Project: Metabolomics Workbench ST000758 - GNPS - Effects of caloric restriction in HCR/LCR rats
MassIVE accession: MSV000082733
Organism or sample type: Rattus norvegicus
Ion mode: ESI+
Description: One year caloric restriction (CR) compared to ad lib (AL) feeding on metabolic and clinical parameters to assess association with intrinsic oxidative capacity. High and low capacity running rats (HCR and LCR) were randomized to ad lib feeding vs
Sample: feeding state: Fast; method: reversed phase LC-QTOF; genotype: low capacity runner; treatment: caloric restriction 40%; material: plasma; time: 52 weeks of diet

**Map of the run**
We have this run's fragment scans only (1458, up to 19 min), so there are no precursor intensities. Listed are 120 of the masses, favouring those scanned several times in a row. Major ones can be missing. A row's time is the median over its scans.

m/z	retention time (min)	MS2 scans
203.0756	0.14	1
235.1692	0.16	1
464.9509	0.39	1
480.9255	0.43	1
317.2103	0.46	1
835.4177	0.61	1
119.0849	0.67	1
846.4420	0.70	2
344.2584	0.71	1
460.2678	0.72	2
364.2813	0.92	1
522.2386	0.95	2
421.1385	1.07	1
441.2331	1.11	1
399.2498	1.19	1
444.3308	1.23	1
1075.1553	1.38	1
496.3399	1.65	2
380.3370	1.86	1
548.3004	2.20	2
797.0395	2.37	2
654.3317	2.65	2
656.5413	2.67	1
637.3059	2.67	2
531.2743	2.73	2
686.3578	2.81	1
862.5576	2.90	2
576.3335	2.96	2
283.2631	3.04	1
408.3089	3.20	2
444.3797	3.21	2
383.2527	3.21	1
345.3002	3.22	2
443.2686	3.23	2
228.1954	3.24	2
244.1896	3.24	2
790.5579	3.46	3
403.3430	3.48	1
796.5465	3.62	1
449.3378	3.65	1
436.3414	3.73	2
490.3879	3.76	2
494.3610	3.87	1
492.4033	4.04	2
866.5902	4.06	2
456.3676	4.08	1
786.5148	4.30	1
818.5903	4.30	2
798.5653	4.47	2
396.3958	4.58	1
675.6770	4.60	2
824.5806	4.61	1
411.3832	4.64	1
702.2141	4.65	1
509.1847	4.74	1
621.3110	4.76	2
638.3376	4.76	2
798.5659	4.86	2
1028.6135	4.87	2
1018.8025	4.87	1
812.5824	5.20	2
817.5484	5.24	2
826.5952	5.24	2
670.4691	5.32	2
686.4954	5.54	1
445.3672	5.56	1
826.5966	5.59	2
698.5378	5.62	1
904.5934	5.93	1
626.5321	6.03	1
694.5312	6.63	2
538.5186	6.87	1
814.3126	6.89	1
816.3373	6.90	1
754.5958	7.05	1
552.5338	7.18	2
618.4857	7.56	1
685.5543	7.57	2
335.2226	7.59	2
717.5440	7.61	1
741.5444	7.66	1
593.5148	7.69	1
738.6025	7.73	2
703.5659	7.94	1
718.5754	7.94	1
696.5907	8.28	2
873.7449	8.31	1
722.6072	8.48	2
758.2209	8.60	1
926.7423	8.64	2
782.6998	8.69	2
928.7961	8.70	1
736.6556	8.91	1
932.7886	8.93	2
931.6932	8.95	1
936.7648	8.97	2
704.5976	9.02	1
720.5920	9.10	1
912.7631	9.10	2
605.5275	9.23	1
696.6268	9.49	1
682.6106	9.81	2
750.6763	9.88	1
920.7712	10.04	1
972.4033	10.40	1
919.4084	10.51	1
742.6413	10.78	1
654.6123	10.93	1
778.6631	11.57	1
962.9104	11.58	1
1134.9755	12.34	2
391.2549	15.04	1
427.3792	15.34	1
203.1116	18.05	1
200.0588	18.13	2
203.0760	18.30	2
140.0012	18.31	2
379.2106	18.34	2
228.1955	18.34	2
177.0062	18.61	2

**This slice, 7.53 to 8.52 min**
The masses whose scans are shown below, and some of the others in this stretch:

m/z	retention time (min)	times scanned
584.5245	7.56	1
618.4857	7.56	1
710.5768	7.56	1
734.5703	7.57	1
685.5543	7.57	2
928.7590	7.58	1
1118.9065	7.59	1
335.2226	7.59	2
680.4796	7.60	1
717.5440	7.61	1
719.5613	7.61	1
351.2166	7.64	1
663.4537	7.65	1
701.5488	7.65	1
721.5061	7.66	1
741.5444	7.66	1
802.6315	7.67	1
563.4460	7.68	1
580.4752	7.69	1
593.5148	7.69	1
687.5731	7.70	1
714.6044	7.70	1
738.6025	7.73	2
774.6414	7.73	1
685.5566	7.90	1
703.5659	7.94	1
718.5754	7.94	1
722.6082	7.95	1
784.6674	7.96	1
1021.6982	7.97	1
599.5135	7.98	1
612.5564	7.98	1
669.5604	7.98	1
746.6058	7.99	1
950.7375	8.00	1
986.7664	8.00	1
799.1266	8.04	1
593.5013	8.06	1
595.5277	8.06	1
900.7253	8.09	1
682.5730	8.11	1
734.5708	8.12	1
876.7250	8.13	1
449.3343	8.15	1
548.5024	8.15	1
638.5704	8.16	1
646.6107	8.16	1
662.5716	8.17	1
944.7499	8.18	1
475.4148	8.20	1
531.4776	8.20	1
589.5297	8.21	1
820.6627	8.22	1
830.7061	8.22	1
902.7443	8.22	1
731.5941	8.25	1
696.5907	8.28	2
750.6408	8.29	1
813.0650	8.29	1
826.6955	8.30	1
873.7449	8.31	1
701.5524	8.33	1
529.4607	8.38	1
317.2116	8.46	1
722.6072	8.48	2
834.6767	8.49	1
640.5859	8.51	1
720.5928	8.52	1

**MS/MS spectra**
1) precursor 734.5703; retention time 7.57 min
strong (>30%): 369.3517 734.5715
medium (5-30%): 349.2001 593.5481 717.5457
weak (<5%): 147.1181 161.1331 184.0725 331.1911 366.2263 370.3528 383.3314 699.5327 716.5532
Precursor loses NH3 to 717.5457. Candidate ion formulas, none certain: C40H81NO8P+, score 0.53; C47H76NO5+, score 0.45. If right, neutral C40H80NO8P, [M+H]+. Assuming C40H81NO8P+: peaks explained: 717.5457 C40H78O8P+, 699.5327 C40H76O7P+, 593.5481 C38H73O4+, 369.3517 C27H45+, 366.2263 C20H32NO5+, 349.2001 C20H29O5+, 331.1911 C20H27O4+, 184.0725 C5H15NO4P+. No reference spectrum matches.

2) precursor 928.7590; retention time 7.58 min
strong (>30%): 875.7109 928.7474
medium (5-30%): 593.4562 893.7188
Tentative composition C57H102NO8+.
Peak assignments:
- 875.7109 C57H95O6+ (2 H2O + NH3 lost)
- 893.7188 C57H97O7+ (H2O + NH3 lost)

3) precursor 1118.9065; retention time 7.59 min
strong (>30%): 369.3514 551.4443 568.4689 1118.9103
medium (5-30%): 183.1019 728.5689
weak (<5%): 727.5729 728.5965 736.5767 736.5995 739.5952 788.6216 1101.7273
Tentative composition C74H120NO6+. This ion alone may not settle the call.

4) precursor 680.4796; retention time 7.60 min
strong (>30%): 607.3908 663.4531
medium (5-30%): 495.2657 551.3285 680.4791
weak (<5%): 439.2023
Likely Tris(2,4-di-tert-butylphenyl)phosphate, CC(C)(C)c1ccc(OP(=O)(Oc2ccc(C(C)(C)C)cc2C(C)(C)C)Oc2ccc(C(C)(C)C)cc2C(C)(C)C)c(C(C)(C)C)c1 or a close isomer (C42H63O4P, [M+NH4]+). (p = 0.78).
Possible structures for C42H63O4P [M+NH4]+ (probability):
- Tris(2,4-di-tert-butylphenyl)phosphate, CC(C)(C)c1ccc(OP(=O)(Oc2ccc(C(C)(C)C)cc2C(C)(C)C)Oc2ccc(C(C)(C)C)cc2C(C)(C)C)c(C(C)(C)C)c1: 36%
- tris(3,5-ditert-butylphenyl) phosphate, CC(C)(C)c1cc(OP(=O)(Oc2cc(C(C)(C)C)cc(C(C)(C)C)c2)Oc2cc(C(C)(C)C)cc(C(C)(C)C)c2)cc(C(C)(C)C)c1: 4%
- something else: 60%
Peak assignments:
- 439.2023 C26H32O4P+
- 495.2657 C30H40O4P+
- 551.3285 C34H48O4P+
- 607.3908 C38H56O4P+ (C4H11N lost)
- 663.4531 C42H64O4P+ (NH3 lost)
- 680.4791 C42H67NO4P+ precursor

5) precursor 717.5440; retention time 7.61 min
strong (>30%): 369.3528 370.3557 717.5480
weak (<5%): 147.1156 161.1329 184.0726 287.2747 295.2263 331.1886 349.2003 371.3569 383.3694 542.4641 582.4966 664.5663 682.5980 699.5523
Ion C45H74NaO5+, likely [M+Na]+ of C45H74O5; structure open. This ion alone may not settle the call. (p = 0.76).
Peak assignments:
- 161.1329 C12H17+
- 287.2747 C21H35+
- 331.1886 C18H28NaO4+
- 369.3528 C27H45+
- 717.5480 C45H74NaO5+ precursor

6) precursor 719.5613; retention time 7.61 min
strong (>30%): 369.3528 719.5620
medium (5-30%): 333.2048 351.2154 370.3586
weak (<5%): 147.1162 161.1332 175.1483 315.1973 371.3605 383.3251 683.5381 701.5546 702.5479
Ion C47H75O5+, likely [M+H]+ of C47H74O5; structure open. (p = 0.84). Likely class: Steroids and steroid derivatives.
Peak assignments:
- 315.1973 C20H27O3+
- 333.2048 C20H29O4+
- 351.2154 C20H31O5+
- 369.3528 C27H45+
- 701.5546 C47H73O4+ (H2O lost)
- 719.5620 C47H75O5+ precursor

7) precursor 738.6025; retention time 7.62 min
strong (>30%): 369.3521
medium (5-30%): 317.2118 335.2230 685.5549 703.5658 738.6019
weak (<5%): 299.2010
Tentatively CCCCCC(O)C=CC1C(O)CC(=O)C1CC=CCCCC(=O)OC1CCC2(C)C(=CCC3C2CCC2(C)C(C(C)CCCC(C)C)CCC32)C1 or a related isomer (C47H76O5, [M+NH4]+). (p = 0.51).
Possible structures for C47H76O5 [M+NH4]+ (probability):
- CCCCCC(O)C=CC1C(O)CC(=O)C1CC=CCCCC(=O)OC1CCC2(C)C(=CCC3C2CCC2(C)C(C(C)CCCC(C)C)CCC32)C1: 30%
- something else: 70%
Peak assignments:
- 317.2118 C20H29O3+
- 335.2230 C20H31O4+
- 369.3521 C27H45+
- 685.5549 C47H73O3+ (2 H2O + NH3 lost)
- 703.5658 C47H75O4+ (H2O + NH3 lost)
- 738.6019 C47H80NO5+ precursor

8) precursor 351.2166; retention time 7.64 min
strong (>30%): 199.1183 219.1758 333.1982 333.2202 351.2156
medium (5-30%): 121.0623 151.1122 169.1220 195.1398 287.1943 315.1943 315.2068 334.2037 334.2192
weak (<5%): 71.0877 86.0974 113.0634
Ion formula C20H31O5+; adduct and structure open. A better scan would help confirm this.

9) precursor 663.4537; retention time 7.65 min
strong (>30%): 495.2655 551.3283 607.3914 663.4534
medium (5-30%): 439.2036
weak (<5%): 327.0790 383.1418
Comes out with scan 4, and together they fit one molecule, C42H63O4P, as [M+NH4]+ there and [M+H]+ here. [M+H]+, C42H63O4P, CC(C)(C)c1ccc(OP(=O)(Oc2ccc(C(C)(C)C)cc2C(C)(C)C)Oc2ccc(C(C)(C)C)cc2C(C)(C)C)c(C(C)(C)C)c1, Tris(2,4-di-tert-butylphenyl)phosphate [level 2].
Peak assignments:
- 383.1418 C22H24O4P+
- 439.2036 C26H32O4P+
- 495.2655 C30H40O4P+
- 551.3283 C34H48O4P+
- 607.3914 C38H56O4P+ (C4H8 lost)
- 663.4534 C42H64O4P+ precursor

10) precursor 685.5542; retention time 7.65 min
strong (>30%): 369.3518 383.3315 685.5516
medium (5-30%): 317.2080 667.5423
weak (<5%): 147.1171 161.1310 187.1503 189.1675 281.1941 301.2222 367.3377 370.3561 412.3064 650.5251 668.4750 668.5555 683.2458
Tentative composition C47H73O3+. This ion alone may not settle the call. (p = 0.58).
Peak assignments:
- 147.1171 C11H15+
- 367.3377 C27H43+
- 369.3518 C27H45+
- 383.3315 C27H43O+
- 667.5423 C47H71O2+ (H2O lost)
- 685.5516 C47H73O3+ precursor

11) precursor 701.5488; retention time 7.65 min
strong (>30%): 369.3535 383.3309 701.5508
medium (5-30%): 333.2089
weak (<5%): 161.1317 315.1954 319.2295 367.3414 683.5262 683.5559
Comes out with scan 6, and together they fit one molecule, C47H74O5, as [M+H]+ there and [M+H-H2O]+ here. So this ion is probably C47H73O4+.
Peak assignments:
- 315.1954 C20H27O3+
- 369.3535 C27H45+
- 383.3309 C27H43O+
- 701.5508 C47H73O4+ precursor

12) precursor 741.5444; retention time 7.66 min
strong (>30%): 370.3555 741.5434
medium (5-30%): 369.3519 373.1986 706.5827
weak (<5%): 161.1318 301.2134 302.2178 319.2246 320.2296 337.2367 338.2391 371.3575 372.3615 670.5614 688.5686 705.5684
Elutes with scan 6, and together they fit one molecule, C47H74O5, as [M+H]+ there and [M+Na]+ here. So this ion is probably C47H74NaO5+.
Peak assignments:
- 161.1318 C12H17+
- 301.2134 C18H30NaO2+
- 319.2246 C18H32NaO3+
- 373.1986 C20H30NaO5+
- 741.5434 C47H74NaO5+ precursor

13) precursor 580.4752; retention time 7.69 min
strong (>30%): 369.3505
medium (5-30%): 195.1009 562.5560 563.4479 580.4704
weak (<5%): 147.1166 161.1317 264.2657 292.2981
Tentatively CCCCOc1ccc(C(=O)OC2CCC3(C)C(=CCC4C3CCC3(C)C(C(C)CCCC(C)C)CCC43)C2)cc1 or a related isomer (C38H58O3, [M+NH4]+). (p = 0.51).
Possible structures for C38H58O3 [M+NH4]+ (probability):
- CCCCOc1ccc(C(=O)OC2CCC3(C)C(=CCC4C3CCC3(C)C(C(C)CCCC(C)C)CCC43)C2)cc1: 38%
- CC(C)CCCC(C)C1CCC2C3CC=C4CC(OC(=O)c5ccccc5CCCCO)CCC4(C)C3CCC12C: 7%
- something else: 55%
Peak assignments:
- 195.1009 C11H15O3+
- 369.3505 C27H45+
- 563.4479 C38H59O3+ (NH3 lost)
- 580.4704 C38H62NO3+ precursor

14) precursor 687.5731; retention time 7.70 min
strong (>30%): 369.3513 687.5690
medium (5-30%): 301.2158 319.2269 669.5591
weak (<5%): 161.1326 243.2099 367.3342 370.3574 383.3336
Ion C47H75O3+, likely [M+H]+ of C47H74O3; structure open. (p = 0.91). Likely class: Steroids and steroid derivatives.
Peak assignments:
- 301.2158 C20H29O2+
- 319.2269 C20H31O3+
- 369.3513 C27H45+
- 669.5591 C47H73O2+ (H2O lost)
- 687.5690 C47H75O3+ precursor

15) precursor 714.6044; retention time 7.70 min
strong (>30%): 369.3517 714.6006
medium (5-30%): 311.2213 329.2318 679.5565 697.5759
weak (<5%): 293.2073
Tentatively the lipid CE 18:2;O3 (C45H76O5, [M+NH4]+). (p = 0.54).
Peak assignments:
- 311.2213 C18H31O4+
- 329.2318 C18H33O5+
- 369.3517 C27H45+
- 697.5759 C45H77O5+ (NH3 lost)
- 714.6006 C45H80NO5+ precursor

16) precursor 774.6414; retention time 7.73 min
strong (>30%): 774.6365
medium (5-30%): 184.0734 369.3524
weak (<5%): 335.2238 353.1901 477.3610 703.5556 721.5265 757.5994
[M+H]+ of PC O-36:1, C44H88NO7P. (p = 0.97).
Peak assignments:
- 184.0734 C5H15NO4P+
- 369.3524 C27H45+
- 774.6365 C44H89NO7P+ precursor

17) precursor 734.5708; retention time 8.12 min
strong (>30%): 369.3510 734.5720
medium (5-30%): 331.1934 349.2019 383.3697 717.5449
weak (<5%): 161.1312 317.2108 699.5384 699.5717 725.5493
Tentative composition C45H77NNaO5+. This ion alone may not settle the call. (p = 0.65).
Peak assignments:
- 349.2019 C20H29O5+
- 383.3697 C28H47+
- 717.5449 C45H74NaO5+ (NH3 lost)
- 734.5720 C45H77NNaO5+ precursor

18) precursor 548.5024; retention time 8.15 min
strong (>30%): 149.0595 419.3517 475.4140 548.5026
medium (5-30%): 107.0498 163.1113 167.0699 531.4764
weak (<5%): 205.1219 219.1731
Likely Irganox 1076, CCCCCCCCCCCCCCCCCCOC(=O)CCc1cc(C(C)(C)C)c(O)c(C(C)(C)C)c1 or a close isomer (C35H62O3, [M+NH4]+). (p = 0.87).
Possible structures for C35H62O3 [M+NH4]+ (probability):
- Irganox 1076, CCCCCCCCCCCCCCCCCCOC(=O)CCc1cc(C(C)(C)C)c(O)c(C(C)(C)C)c1: 39%
- octadecyl 3-(2,3-ditert-butyl-4-hydroxyphenyl)propanoate, CCCCCCCCCCCCCCCCCCOC(=O)CCc1ccc(O)c(C(C)(C)C)c1C(C)(C)C: 3%
- something else: 58%
Peak assignments:
- 107.0498 C7H7O+
- 149.0595 C9H9O2+
- 163.1113 C11H15O+
- 167.0699 C9H11O3+
- 205.1219 C13H17O2+
- 419.3517 C27H47O3+
- 475.4140 C31H55O3+ (C4H11N lost)
- 531.4764 C35H63O3+ (NH3 lost)
- 548.5026 C35H66NO3+ precursor

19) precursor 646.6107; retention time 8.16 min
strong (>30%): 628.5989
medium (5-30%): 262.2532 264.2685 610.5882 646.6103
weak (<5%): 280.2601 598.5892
Precursor loses H2O to 628.5989. Candidate ion formulas, none certain: C40H81NNaO3+, score 0.27. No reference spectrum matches.

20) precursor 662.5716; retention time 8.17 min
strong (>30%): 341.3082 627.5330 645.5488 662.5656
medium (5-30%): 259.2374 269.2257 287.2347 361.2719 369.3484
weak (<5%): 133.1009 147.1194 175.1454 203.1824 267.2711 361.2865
Level 4: C41H76NO5+.
Peak assignments:
- 269.2257 C20H29+
- 341.3082 C24H39N+•
- 361.2719 C23H37O3+
- 627.5330 C41H71O4+ (H2O + NH3 lost)
- 645.5488 C41H73O5+ (NH3 lost)
- 662.5656 C41H76NO5+ precursor

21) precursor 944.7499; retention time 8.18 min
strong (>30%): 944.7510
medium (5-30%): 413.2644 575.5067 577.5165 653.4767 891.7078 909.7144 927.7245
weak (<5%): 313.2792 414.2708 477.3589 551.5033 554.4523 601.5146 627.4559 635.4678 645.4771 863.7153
Precursor loses NH3 to 927.7245, H2O + NH3 to 909.7144. Formula: undetermined. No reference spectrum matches.

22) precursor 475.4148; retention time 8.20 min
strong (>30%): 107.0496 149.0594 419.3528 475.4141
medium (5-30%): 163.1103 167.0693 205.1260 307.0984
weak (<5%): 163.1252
Tentatively octadecyl 3-(3-tert-butyl-4-hydroxyphenyl)propanoate, CCCCCCCCCCCCCCCCCCOC(=O)CCc1ccc(O)c(C(C)(C)C)c1 or a related isomer (C31H54O3, [M+H]+). (p = 0.58).
Peak assignments:
- 107.0496 C7H7O+
- 149.0594 C9H9O2+
- 419.3528 C27H47O3+ (C4H8 lost)
- 475.4141 C31H55O3+ precursor

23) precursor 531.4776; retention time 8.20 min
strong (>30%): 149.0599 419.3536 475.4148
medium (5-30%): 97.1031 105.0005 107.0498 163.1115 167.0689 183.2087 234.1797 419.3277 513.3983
Elutes with scan 18, and together they fit one molecule, C35H62O3, as [M+NH4]+ there and [M+H]+ here. Likely Irganox 1076, CCCCCCCCCCCCCCCCCCOC(=O)CCc1cc(C(C)(C)C)c(O)c(C(C)(C)C)c1 or a close isomer (C35H62O3, [M+H]+). (p = 0.76). Likely class: Fatty Acyls.
Peak assignments:
- 107.0498 C7H7O+
- 149.0599 C9H9O2+
- 163.1115 C11H15O+
- 419.3536 C27H47O3+
- 475.4148 C31H55O3+ (C4H8 lost)

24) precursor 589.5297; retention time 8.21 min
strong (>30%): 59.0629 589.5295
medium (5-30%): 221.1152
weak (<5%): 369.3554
Ion formula C37H69N2O3+; adduct and structure open. This ion alone may not settle the call.

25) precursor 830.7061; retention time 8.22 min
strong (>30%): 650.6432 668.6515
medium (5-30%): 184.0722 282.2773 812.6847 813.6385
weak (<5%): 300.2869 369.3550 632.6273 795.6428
Precursor loses C6H10O5 to 668.6515, C6H12O6 to 650.6432. Formula: undetermined. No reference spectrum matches.

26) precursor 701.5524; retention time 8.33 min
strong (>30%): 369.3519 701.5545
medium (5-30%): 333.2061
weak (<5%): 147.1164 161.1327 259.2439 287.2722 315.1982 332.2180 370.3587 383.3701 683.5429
Ion formula C47H73O4+; adduct and structure open. (p = 0.91). Likely class: Steroids and steroid derivatives.
Peak assignments:
- 147.1164 C11H15+
- 161.1327 C12H17+
- 333.2061 C20H29O4+
- 369.3519 C27H45+
- 370.3587 C27H46+•
- 683.5429 C47H71O3+ (H2O lost)
- 701.5545 C47H73O4+ precursor

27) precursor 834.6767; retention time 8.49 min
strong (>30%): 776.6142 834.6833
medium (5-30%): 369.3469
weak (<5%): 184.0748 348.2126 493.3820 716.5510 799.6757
[M+Na]+ of HexCer 42:1;O2, C48H93NO8. This ion alone may not settle the call. (p = 0.91)

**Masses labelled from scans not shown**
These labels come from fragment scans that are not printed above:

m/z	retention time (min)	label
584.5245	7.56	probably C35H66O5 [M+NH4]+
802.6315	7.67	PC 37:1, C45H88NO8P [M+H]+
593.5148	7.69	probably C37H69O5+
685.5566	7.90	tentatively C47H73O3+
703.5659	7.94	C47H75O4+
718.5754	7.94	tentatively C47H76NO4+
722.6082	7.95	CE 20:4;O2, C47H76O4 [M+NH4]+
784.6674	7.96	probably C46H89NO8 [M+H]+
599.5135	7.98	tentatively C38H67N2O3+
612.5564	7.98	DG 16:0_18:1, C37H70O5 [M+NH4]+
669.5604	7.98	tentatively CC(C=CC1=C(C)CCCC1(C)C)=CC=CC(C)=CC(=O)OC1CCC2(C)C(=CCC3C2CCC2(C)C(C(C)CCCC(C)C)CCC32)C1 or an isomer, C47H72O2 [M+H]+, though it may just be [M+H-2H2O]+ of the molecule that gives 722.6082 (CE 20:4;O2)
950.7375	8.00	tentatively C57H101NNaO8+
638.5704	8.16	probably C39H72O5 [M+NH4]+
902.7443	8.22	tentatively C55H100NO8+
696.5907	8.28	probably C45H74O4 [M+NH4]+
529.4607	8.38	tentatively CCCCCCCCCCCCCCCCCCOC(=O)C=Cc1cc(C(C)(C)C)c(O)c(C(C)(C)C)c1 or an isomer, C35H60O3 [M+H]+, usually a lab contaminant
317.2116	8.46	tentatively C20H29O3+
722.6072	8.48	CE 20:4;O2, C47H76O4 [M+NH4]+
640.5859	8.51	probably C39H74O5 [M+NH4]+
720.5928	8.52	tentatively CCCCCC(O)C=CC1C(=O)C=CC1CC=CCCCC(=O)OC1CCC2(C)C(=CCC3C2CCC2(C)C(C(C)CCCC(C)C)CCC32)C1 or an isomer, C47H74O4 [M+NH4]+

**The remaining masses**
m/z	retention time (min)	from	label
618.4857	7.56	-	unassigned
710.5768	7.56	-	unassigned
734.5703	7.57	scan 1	unassigned
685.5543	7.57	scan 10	tentatively C47H73O3+
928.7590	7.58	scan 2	tentatively C57H102NO8+
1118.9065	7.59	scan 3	tentatively C74H120NO6+
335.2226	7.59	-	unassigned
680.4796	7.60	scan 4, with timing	probably [M+NH4]+ of the molecule that gives 663.4537 (putatively Tris(2,4-di-tert-butylphenyl)phosphate), usually a lab contaminant
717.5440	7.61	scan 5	probably C45H74O5 [M+Na]+
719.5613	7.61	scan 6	probably C47H74O5 [M+H]+
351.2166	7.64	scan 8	probably C20H31O5+
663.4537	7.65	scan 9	putatively Tris(2,4-di-tert-butylphenyl)phosphate, C42H63O4P [M+H]+, usually a lab contaminant
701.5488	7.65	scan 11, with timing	probably [M+H-H2O]+ of the molecule that gives 719.5613 (C47H74O5)
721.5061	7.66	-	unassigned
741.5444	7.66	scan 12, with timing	probably C47H74O5 [M+Na]+, though it may just be [M+2Na-H]+ of the molecule that gives 714.6044 (tentatively CE 18:2;O3)
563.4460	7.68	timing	probably [M+H]+ of the molecule that gives 580.4752 (C38H58O3)
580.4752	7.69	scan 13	tentatively CCCCOc1ccc(C(=O)OC2CCC3(C)C(=CCC4C3CCC3(C)C(C(C)CCCC(C)C)CCC43)C2)cc1 or an isomer, C38H58O3 [M+NH4]+
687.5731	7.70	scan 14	probably C47H74O3 [M+H]+
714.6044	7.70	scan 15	tentatively CE 18:2;O3, C45H76O5 [M+NH4]+
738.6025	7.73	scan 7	tentatively CCCCCC(O)C=CC1C(O)CC(=O)C1CC=CCCCC(=O)OC1CCC2(C)C(=CCC3C2CCC2(C)C(C(C)CCCC(C)C)CCC32)C1 or an isomer, C47H76O5 [M+NH4]+
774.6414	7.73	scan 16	PC O-36:1, C44H88NO7P [M+H]+
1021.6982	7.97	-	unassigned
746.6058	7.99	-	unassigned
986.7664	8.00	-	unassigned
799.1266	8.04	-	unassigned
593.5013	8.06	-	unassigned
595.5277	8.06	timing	probably [M+H]+ of the molecule that gives 612.5564 (DG 16:0_18:1)
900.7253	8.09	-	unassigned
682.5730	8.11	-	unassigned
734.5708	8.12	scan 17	tentatively C45H77NNaO5+
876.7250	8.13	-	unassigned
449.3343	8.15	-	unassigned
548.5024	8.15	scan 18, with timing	probably [M+NH4]+ of the molecule that gives 531.4776 (likely Irganox 1076 or an isomer), usually a lab contaminant
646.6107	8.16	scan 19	unassigned
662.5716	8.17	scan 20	C41H76NO5+
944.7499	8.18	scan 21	unassigned
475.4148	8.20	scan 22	tentatively octadecyl 3-(3-tert-butyl-4-hydroxyphenyl)propanoate or an isomer, C31H54O3 [M+H]+, usually a lab contaminant
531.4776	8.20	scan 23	likely Irganox 1076 or an isomer, C35H62O3 [M+H]+, usually a lab contaminant
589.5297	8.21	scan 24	probably C37H69N2O3+
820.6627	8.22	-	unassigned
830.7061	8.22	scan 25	unassigned
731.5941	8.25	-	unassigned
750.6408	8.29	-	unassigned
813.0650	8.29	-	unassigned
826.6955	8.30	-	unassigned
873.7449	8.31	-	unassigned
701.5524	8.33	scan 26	C47H73O4+
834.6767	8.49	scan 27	likely HexCer 42:1;O2, C48H93NO8 [M+Na]+

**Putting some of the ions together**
- At 7.61 min, 2 masses probably come from one molecule, C47H74O5: 719.5613 [M+H]+ and 701.5488 [M+H-H2O]+.
- At 7.65 min, 2 masses probably come from one molecule, putatively Tris(2,4-di-tert-butylphenyl)phosphate (C42H63O4P), usually a lab contaminant: 663.4537 [M+H]+ and 680.4796 [M+NH4]+.
- At 7.69 min, 2 masses probably come from one molecule, tentatively CCCCOc1ccc(C(=O)OC2CCC3(C)C(=CCC4C3CCC3(C)C(C(C)CCCC(C)C)CCC43)C2)cc1 or an isomer (C38H58O3): 580.4752 [M+NH4]+ and 563.4460 [M+H]+.
- At 7.98 min, 2 masses probably come from one molecule, DG 16:0_18:1 (C37H70O5): 612.5564 [M+NH4]+ and 595.5277 [M+H]+.
- At 8.20 min, 2 masses probably come from one molecule, likely Irganox 1076 or an isomer (C35H62O3), usually a lab contaminant: 531.4776 [M+H]+ and 548.5024 [M+NH4]+.